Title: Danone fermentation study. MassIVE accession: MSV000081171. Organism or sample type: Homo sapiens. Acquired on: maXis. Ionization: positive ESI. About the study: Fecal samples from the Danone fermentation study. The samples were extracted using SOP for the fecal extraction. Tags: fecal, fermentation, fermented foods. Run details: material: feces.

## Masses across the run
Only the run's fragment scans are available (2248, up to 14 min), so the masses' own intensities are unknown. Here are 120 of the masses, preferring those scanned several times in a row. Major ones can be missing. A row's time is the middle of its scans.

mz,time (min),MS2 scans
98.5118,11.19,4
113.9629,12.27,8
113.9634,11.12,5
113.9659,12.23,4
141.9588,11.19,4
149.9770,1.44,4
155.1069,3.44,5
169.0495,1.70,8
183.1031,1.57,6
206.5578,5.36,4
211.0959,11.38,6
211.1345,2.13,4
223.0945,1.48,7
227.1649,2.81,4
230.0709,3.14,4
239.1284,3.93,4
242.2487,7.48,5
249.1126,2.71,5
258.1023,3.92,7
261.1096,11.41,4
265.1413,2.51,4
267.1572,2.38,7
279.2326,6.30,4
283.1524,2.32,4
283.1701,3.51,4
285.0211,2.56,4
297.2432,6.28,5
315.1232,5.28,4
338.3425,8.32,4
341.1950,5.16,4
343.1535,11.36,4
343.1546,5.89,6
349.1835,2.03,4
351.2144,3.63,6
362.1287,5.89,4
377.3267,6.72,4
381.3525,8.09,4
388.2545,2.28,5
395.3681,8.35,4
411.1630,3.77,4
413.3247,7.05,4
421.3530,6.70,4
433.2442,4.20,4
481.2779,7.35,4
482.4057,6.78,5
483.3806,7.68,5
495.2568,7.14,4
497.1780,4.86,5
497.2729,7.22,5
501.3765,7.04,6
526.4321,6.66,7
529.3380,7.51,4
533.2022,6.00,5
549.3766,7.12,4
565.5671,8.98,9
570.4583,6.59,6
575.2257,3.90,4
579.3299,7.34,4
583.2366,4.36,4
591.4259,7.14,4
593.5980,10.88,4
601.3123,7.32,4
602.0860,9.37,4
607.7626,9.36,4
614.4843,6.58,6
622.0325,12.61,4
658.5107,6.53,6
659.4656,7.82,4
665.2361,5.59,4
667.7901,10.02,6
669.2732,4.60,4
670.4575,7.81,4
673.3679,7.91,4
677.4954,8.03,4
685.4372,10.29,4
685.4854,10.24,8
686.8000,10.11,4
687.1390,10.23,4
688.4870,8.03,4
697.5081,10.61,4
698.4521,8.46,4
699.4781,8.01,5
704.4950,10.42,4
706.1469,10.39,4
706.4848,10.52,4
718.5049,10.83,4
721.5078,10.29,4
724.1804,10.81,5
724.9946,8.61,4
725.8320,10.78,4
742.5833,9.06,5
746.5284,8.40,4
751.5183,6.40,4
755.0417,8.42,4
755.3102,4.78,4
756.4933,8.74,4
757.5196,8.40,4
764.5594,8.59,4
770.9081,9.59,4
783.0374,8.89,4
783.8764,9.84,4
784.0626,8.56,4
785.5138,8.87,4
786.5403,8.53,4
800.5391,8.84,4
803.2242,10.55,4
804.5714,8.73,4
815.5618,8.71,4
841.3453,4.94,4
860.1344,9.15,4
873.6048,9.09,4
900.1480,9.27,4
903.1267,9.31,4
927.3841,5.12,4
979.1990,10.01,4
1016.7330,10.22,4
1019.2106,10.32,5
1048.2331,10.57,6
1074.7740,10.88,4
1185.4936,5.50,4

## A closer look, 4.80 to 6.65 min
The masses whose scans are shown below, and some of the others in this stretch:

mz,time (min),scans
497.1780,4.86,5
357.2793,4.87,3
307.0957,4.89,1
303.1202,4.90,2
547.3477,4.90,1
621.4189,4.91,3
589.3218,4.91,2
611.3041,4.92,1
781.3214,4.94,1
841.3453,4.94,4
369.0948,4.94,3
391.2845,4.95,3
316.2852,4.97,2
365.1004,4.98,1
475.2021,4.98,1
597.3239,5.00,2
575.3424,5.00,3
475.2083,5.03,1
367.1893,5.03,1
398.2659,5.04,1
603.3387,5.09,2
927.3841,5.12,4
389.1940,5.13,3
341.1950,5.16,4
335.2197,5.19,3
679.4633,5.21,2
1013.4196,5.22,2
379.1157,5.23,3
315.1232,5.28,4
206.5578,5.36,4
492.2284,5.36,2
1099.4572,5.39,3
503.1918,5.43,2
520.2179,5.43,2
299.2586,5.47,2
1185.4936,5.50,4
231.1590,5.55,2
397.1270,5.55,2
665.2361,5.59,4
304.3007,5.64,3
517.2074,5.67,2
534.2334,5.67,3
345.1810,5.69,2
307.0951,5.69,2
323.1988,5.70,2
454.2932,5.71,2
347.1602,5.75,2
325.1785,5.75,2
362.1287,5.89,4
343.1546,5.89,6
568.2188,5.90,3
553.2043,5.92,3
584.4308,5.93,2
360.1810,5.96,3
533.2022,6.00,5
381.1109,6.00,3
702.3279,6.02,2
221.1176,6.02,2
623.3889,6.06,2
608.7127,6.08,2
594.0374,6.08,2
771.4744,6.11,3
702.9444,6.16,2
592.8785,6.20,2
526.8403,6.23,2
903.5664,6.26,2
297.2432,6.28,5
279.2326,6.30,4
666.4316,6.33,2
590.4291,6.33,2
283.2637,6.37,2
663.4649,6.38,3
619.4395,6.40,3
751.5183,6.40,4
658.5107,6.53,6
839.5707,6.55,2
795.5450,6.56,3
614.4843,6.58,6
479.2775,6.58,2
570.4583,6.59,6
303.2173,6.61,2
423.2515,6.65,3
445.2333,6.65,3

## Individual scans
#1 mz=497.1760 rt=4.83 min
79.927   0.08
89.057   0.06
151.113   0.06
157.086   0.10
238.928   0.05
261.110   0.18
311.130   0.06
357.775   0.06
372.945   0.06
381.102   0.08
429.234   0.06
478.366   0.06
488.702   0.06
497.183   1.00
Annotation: Low-mass fragments fit 157.086 C8H13O3+.

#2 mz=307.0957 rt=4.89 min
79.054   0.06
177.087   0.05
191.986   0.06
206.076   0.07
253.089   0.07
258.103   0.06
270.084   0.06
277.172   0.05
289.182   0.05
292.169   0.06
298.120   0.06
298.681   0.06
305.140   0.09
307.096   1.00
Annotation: Ion formula probably C17H16NaO4+. This scan alone may not settle the call.

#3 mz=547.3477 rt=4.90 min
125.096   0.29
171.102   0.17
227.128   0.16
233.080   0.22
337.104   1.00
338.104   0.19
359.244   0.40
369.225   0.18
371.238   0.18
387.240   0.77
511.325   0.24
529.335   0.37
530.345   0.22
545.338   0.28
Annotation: Ion formula probably C28H51O10+. This scan alone may not settle the call.

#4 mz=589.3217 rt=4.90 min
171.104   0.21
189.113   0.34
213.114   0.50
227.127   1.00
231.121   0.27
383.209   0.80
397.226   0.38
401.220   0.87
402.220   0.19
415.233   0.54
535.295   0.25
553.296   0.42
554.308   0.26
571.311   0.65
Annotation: Ion formula C29H49O12+; adduct and structure open. This scan alone may not settle the call.

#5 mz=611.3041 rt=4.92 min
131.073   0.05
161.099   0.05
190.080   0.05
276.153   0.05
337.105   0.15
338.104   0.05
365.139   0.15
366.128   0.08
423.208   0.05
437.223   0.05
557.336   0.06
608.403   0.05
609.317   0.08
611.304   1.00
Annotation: Ion formula C29H48NaO12+; adduct and structure open. This scan alone may not settle the call.

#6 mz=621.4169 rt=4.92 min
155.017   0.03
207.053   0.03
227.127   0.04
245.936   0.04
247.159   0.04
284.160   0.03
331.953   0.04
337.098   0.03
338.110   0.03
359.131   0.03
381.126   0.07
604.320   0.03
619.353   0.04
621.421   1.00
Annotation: Ion formula probably C30H62NaO11+. This ion alone may not settle the call.

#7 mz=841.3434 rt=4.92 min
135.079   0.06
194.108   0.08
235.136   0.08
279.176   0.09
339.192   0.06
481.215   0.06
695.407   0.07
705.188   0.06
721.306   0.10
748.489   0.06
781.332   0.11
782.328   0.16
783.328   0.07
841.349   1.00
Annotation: Ion formula probably C38H58NaO19+. This scan alone may not settle the call.

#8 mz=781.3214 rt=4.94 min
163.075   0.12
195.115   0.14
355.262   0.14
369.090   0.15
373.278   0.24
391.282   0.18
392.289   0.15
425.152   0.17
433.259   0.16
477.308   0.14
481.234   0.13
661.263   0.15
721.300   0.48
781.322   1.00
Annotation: Ion formula probably C36H54NaO17+. This scan alone may not settle the call. (p = 0.81).
Peak formulas, by exact mass:
- m/z 163.075 C10H11O2+
- m/z 433.259 C25H37O6+
- m/z 477.308 C24H45O9+
- m/z 721.300 C34H50NaO15+
- m/z 781.322 C36H54NaO17+ (precursor)

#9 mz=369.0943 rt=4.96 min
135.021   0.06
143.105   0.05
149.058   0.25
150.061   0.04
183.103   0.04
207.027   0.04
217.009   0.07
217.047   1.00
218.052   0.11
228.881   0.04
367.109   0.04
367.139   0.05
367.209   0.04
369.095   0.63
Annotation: Ion formula probably C18H18NaO7+. (p = 0.68).
Peak formulas, by exact mass:
- m/z 207.027 C8H8NaO5+
- m/z 217.009 C9H6NaO5+
- m/z 217.047 C10H10NaO4+
- m/z 369.095 C18H18NaO7+ (precursor)

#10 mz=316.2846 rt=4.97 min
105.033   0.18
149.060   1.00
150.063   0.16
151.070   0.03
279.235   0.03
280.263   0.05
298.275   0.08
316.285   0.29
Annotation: Ion formula probably C18H38NO3+.

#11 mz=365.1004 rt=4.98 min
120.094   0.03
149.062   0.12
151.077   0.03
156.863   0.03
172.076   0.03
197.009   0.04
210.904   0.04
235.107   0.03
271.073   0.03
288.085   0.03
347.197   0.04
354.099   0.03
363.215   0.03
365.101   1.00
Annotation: Ion formula probably C19H18NaO6+. This scan alone may not settle the call.

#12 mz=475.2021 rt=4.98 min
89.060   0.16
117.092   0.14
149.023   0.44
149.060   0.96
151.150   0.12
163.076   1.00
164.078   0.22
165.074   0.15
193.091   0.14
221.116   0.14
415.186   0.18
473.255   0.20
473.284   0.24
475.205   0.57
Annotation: Low-mass fragments fit 117.092 C6H13O2+, 89.060 C4H9O2+. Possible markers: 89.060 (polyethylene glycol unit).

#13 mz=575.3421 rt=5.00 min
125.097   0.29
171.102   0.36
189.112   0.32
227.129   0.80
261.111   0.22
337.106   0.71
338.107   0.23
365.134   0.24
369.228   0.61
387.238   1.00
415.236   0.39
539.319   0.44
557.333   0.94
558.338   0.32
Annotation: Ion formula probably C29H51O11+.
Peak formulas, by exact mass:
- m/z 125.097 C8H13O+
- m/z 171.102 C9H15O3+
- m/z 189.112 C9H17O4+
- m/z 261.111 C15H17O4+
- m/z 369.228 C20H33O6+
- m/z 387.238 C20H35O7+
- m/z 539.319 C29H47O9+
- m/z 557.333 C29H49O10+

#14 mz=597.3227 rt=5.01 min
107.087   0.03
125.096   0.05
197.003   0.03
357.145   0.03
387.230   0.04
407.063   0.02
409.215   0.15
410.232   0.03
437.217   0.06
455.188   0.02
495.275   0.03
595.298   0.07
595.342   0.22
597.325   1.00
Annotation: Ion formula C29H50NaO11+; adduct and structure open. This scan alone may not settle the call.

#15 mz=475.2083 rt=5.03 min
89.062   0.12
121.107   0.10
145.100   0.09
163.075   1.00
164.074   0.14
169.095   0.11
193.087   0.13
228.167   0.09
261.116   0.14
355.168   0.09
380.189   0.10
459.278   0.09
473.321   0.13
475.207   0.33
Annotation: Ion formula probably C27H32NaO6+. (p = 0.60).
Peak formulas, by exact mass:
- m/z 163.075 C10H11O2+
- m/z 193.087 C11H13O3+
- m/z 355.168 C25H23O2+
- m/z 475.207 C27H32NaO6+ (precursor)
Structure candidates for C27H32O6 [M+Na]+, most likely first:
- 0.20 CC(=O)OC1CCC2(C)C3=CCC4(C)C(C(C)=O)CCC4C34C=CC2(C1)C1C(=O)OC(=O)C14
- 0.80 not listed

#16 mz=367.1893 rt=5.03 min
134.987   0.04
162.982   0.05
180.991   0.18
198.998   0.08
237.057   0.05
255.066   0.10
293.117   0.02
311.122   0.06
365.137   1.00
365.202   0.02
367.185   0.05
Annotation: Ion formula probably C16H32O7P+. This scan alone may not settle the call. Some main peaks are unassigned, so the spectrum may be mixed.

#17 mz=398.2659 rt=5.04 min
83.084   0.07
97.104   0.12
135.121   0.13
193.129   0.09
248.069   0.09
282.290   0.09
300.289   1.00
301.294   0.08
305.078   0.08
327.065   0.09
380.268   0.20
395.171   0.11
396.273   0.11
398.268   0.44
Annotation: Likely the lipid SPBP 18:0;O3 (C18H40NO6P, [M+H]+). (p = 0.79).
Peak formulas, by exact mass:
- m/z 300.289 C18H38NO2+
- m/z 398.268 C18H41NO6P+ (precursor)

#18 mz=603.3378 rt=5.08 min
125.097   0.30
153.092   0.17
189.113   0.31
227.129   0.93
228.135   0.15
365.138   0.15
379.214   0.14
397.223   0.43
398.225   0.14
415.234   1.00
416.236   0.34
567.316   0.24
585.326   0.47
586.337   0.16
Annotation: Ion formula probably C30H51O12+.
Peak formulas, by exact mass:
- m/z 153.092 C9H13O2+
- m/z 227.129 C12H19O4+
- m/z 397.223 C21H33O7+
- m/z 415.234 C21H35O8+
- m/z 567.316 C30H47O10+
- m/z 585.326 C30H49O11+
- m/z 586.337 C30H50O11+•

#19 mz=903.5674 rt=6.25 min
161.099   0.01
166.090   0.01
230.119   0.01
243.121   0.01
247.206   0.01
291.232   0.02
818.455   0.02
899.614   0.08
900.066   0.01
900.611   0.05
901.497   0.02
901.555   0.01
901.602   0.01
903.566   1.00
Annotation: Ion formula probably C45H84NaO16+. This ion alone may not settle the call.

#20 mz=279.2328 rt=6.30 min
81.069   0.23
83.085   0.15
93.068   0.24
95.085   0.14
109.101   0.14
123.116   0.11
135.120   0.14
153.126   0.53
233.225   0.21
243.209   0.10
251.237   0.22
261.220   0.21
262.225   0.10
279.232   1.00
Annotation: Ion formula C18H31O2+; adduct and structure open. This scan alone may not settle the call.

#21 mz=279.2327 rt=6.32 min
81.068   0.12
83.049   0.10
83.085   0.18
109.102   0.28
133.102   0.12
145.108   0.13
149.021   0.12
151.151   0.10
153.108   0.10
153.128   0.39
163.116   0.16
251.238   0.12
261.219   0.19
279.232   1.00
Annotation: Losses from the precursor: CO to 251.238. Low-mass fragments fit 153.128 C10H17O+, 133.102 C10H13+, 83.085 C6H11+, 83.049 C5H7O+.

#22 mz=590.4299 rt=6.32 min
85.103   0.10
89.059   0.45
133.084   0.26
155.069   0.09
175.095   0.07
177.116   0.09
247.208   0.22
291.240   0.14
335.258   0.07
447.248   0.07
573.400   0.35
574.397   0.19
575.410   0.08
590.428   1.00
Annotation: Ion formula probably C31H60NO9+. This scan alone may not settle the call.

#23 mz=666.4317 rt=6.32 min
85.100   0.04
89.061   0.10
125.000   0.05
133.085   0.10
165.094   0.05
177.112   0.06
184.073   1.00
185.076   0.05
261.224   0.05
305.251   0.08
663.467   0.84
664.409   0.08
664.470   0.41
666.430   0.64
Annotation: Ion formula C33H65NO10P+; adduct and structure open. This scan alone may not settle the call.

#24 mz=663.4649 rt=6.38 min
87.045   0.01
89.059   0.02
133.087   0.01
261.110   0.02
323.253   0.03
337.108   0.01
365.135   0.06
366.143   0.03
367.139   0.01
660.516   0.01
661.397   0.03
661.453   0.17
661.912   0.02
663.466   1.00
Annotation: Ion formula probably C33H68NaO11+. This ion alone may not settle the call.

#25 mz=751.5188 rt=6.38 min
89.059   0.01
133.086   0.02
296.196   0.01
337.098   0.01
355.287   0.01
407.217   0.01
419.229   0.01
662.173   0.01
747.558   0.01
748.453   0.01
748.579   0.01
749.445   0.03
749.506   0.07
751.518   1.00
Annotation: Ion formula probably C37H76NaO13+. This ion alone may not settle the call.

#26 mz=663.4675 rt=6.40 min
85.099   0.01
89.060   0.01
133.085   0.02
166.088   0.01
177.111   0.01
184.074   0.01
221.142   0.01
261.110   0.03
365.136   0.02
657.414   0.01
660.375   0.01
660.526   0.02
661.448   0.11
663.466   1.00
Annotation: Ion formula probably C33H68NaO11+. This ion alone may not settle the call.

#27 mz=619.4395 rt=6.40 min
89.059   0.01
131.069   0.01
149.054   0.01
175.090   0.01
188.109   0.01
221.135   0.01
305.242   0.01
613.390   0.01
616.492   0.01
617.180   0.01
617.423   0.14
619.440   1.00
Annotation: Ion formula probably C31H64NaO10+. This ion alone may not settle the call.

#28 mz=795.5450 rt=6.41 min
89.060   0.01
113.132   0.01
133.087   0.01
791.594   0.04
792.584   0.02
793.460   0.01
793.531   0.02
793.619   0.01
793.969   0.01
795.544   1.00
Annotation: Ion formula probably C39H80NaO14+. This ion alone may not settle the call.

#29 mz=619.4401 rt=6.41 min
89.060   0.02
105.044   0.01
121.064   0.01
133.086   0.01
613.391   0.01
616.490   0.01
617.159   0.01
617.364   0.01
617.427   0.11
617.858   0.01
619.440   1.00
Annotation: Ion formula probably C31H64NaO10+. This ion alone may not settle the call.

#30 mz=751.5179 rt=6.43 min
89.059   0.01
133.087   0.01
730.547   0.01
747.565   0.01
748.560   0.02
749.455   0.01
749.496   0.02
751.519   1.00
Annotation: Ion formula probably C37H76NaO13+. This ion alone may not settle the call.

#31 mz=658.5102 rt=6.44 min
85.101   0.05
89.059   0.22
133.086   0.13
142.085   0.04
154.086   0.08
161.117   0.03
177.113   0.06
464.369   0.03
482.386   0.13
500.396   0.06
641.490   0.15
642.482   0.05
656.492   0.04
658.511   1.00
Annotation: Ion formula probably C33H72NO11+. (p = 0.68).
Peak formulas, by exact mass:
- m/z 85.101 C6H13+
- m/z 89.059 C4H9O2+
- m/z 133.086 C6H13O3+
- m/z 154.086 C8H12NO2+
- m/z 161.117 C8H17O3+
- m/z 177.113 C8H17O4+
- m/z 658.511 C33H72NO11+ (precursor)

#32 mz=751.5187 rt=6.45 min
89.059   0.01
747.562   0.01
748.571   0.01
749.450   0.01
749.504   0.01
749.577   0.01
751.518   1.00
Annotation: Ion formula probably C37H76NaO13+. This ion alone may not settle the call.

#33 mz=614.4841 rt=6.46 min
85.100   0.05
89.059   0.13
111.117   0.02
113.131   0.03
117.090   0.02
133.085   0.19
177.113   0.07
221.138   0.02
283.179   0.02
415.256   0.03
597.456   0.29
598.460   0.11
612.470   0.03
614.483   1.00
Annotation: [M+NH4]+ of C31H64O10; a weak lead is CCCCCCCCCCCCCOCCOCCOCCOCCOCCOCCOCCOCCOCCO or something close to it. (p = 0.51).
Peak formulas, by exact mass:
- m/z 85.100 C6H13+
- m/z 89.059 C4H9O2+
- m/z 111.117 C8H15+
- m/z 133.085 C6H13O3+
- m/z 221.138 C10H21O5+
- m/z 597.456 C31H65O10+
- m/z 614.483 C31H68NO10+ (precursor)
Structure candidates for C31H64O10 [M+NH4]+, most likely first:
- 0.37 CCCCCCCCCCCCCOCCOCCOCCOCCOCCOCCOCCOCCOCCO
- 0.06 CC(C)CCCCCCCCCCOCCOCCOCCOCCOCCOCCOCCOCCOCCO
- 0.04 CCCCCCCCCCC(C)COCCOCCOCCOCCOCCOCCOCCOCCOCCO
- 0.53 not listed

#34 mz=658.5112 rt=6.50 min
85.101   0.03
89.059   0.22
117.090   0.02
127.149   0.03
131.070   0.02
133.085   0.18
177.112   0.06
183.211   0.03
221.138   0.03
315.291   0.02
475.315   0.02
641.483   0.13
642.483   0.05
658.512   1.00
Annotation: [M+NH4]+ of C33H68O11; a weak lead is C13-Alcohol-10-ethoxylate, CCCCCCCCCCCCCOCCOCCOCCOCCOCCOCCOCCOCCOCCOCCO or something close to it. (p = 0.52). Class: Organooxygen compounds.
Peak formulas, by exact mass:
- m/z 85.101 C6H13+
- m/z 89.059 C4H9O2+
- m/z 117.090 C6H13O2+
- m/z 127.149 C9H19+
- m/z 131.070 C6H11O3+
- m/z 133.085 C6H13O3+
- m/z 177.112 C8H17O4+
- m/z 183.211 C13H27+
- m/z 221.138 C10H21O5+
- m/z 315.291 C19H39O3+
- m/z 641.483 C33H69O11+
- m/z 658.512 C33H72NO11+ (precursor)
Structure candidates for C33H68O11 [M+NH4]+, most likely first:
- 0.40 C13-Alcohol-10-ethoxylate, CCCCCCCCCCCCCOCCOCCOCCOCCOCCOCCOCCOCCOCCOCCO
- 0.07 CC(C)CCCCCCCCCCOCCOCCOCCOCCOCCOCCOCCOCCOCCOCCO
- 0.53 not listed

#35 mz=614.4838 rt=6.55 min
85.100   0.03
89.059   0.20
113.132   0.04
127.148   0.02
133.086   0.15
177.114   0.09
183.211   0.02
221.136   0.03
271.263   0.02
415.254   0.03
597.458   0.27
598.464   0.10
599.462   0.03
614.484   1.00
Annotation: Ion formula C31H68NO10+; adduct and structure open. (p = 0.98). Class: Organooxygen compounds.
Peak formulas, by exact mass:
- m/z 85.100 C6H13+
- m/z 89.059 C4H9O2+
- m/z 113.132 C8H17+
- m/z 127.148 C9H19+
- m/z 133.086 C6H13O3+
- m/z 177.114 C11H15NO+•
- m/z 183.211 C13H27+
- m/z 271.263 C17H35O2+
- m/z 415.254 C18H39O10+
- m/z 597.458 C31H65O10+
- m/z 614.484 C31H68NO10+ (precursor)

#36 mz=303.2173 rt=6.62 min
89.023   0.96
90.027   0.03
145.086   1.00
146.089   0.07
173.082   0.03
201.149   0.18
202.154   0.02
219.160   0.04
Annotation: Likely dibutyl 2-butoxybutanedioate, CCCCOC(=O)CC(OCCCC)C(=O)OCCCC (C16H30O5, [M+H]+). (p = 0.72).
Peak formulas, by exact mass:
- m/z 89.023 C3H5O3+
- m/z 145.086 C7H13O3+
- m/z 201.149 C11H21O3+
Structure candidates for C16H30O5 [M+H]+, most likely first:
- 0.72 dibutyl 2-butoxybutanedioate, CCCCOC(=O)CC(OCCCC)C(=O)OCCCC
- 0.03 bis(2-methylpropyl) 2-(2-methylpropoxy)butanedioate, CC(C)COC(=O)CC(OCC(C)C)C(=O)OCC(C)C
- 0.25 not listed

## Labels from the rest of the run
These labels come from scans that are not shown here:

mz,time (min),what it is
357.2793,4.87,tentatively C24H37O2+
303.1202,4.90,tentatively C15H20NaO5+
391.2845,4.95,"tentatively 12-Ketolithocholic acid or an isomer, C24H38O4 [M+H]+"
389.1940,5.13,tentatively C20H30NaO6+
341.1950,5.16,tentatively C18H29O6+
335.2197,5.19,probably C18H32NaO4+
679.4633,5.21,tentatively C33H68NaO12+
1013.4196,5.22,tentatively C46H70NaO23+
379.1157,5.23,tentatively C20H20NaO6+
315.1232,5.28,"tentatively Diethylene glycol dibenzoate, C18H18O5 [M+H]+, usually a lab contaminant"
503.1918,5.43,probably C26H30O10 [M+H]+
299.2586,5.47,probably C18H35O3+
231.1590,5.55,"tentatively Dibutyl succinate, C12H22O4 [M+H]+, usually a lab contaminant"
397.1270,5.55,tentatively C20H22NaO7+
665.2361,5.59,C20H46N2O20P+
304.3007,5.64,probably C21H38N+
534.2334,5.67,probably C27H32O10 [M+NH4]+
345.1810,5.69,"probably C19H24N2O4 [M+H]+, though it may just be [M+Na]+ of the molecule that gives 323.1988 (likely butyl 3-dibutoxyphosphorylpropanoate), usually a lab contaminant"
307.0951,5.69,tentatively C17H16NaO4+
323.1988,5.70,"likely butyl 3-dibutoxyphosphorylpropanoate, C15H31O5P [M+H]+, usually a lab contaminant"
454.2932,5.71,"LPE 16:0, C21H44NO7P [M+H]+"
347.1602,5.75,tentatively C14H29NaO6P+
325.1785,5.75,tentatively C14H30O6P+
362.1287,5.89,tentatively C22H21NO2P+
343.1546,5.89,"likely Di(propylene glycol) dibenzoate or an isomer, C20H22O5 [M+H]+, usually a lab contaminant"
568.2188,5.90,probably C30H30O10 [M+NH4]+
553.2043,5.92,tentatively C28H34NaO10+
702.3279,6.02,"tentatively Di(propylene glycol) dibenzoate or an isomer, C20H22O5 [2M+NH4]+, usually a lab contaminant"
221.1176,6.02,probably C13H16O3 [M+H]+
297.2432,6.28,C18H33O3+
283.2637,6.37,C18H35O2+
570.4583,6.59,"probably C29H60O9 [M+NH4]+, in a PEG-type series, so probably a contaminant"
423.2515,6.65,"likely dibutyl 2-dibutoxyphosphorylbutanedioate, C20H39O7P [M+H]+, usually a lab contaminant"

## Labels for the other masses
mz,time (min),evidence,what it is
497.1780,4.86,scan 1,unknown
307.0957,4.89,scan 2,tentatively C17H16NaO4+
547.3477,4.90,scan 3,tentatively C28H51O10+
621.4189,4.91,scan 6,tentatively C30H62NaO11+
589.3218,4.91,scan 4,probably C29H49O12+
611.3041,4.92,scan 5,probably C29H48NaO12+
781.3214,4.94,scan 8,tentatively C36H54NaO17+
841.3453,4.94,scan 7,tentatively C38H58NaO19+
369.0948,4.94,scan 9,tentatively C18H18NaO7+
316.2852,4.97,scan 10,tentatively C18H38NO3+
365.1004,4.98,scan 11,tentatively C19H18NaO6+
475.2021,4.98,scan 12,unknown
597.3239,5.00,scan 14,probably C29H50NaO11+
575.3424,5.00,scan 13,tentatively C29H51O11+
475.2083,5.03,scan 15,tentatively C27H32NaO6+
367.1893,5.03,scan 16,tentatively C16H32O7P+ (the spectrum may be mixed)
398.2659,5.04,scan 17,"likely SPBP 18:0;O3, C18H40NO6P [M+H]+"
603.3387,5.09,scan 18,tentatively C30H51O12+
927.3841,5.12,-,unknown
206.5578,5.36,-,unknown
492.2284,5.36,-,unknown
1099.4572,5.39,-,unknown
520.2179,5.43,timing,probably [M+NH4]+ of the molecule that gives 503.1918 (C26H30O10)
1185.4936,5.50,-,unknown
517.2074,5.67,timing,probably [M+H]+ of the molecule that gives 534.2334 (C27H32O10)
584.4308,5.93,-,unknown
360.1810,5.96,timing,"probably [M+NH4]+ of the molecule that gives 343.1546 (likely Di(propylene glycol) dibenzoate or an isomer), usually a lab contaminant"
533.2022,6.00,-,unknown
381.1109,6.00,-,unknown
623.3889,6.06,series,"probably an ethoxylated polymer, one of a series 44.026 Da apart in neutral mass"
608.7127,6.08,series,"probably an ethoxylated polymer, one of a series 44.026 Da apart in neutral mass"
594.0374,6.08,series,"probably an ethoxylated polymer, one of a series 44.026 Da apart in neutral mass"
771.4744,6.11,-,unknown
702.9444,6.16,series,"probably an ethoxylated polymer, one of a series 44.026 Da apart in neutral mass"
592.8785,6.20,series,"probably an ethoxylated polymer, one of a series 44.026 Da apart in neutral mass"
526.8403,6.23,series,"probably an ethoxylated polymer, one of a series 44.026 Da apart in neutral mass"
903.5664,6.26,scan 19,tentatively C45H84NaO16+
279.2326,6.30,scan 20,probably C18H31O2+
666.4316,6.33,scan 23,probably C33H65NO10P+
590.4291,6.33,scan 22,tentatively C31H60NO9+
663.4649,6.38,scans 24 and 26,"tentatively C33H68NaO11+, in a PEG-type series, so probably a contaminant"
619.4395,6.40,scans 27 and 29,"tentatively C31H64NaO10+, in a PEG-type series, so probably a contaminant"
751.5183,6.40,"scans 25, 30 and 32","tentatively C37H76NaO13+, in a PEG-type series, so probably a contaminant"
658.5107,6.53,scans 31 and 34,"tentatively C13-Alcohol-10-ethoxylate or an isomer, C33H68O11 [M+NH4]+, usually a lab contaminant"
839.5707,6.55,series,"probably an ethoxylated polymer, one of a series 44.026 Da apart in neutral mass"
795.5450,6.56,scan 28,"tentatively C39H80NaO14+, in a PEG-type series, so probably a contaminant"
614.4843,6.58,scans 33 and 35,"tentatively CCCCCCCCCCCCCOCCOCCOCCOCCOCCOCCOCCOCCOCCO or an isomer, C31H64O10 [M+NH4]+, usually a lab contaminant"
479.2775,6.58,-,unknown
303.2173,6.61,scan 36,"likely dibutyl 2-butoxybutanedioate, C16H30O5 [M+H]+, usually a lab contaminant"
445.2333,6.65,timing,"probably [M+Na]+ of the molecule that gives 423.2515 (likely dibutyl 2-dibutoxyphosphorylbutanedioate), usually a lab contaminant"

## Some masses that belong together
- At 5.43 min, 2 masses probably come from one molecule, C26H30O10: 503.1918 [M+H]+ and 520.2179 [M+NH4]+.
- At 5.67 min, 2 masses probably come from one molecule, C27H32O10: 534.2334 [M+NH4]+ and 517.2074 [M+H]+.
- At 5.89 min, 2 masses probably come from one molecule, likely Di(propylene glycol) dibenzoate or an isomer (C20H22O5), usually a lab contaminant: 343.1546 [M+H]+ and 360.1810 [M+NH4]+.
- At 6.65 min, 2 masses probably come from one molecule, likely dibutyl 2-dibutoxyphosphorylbutanedioate (C20H39O7P), usually a lab contaminant: 423.2515 [M+H]+ and 445.2333 [M+Na]+.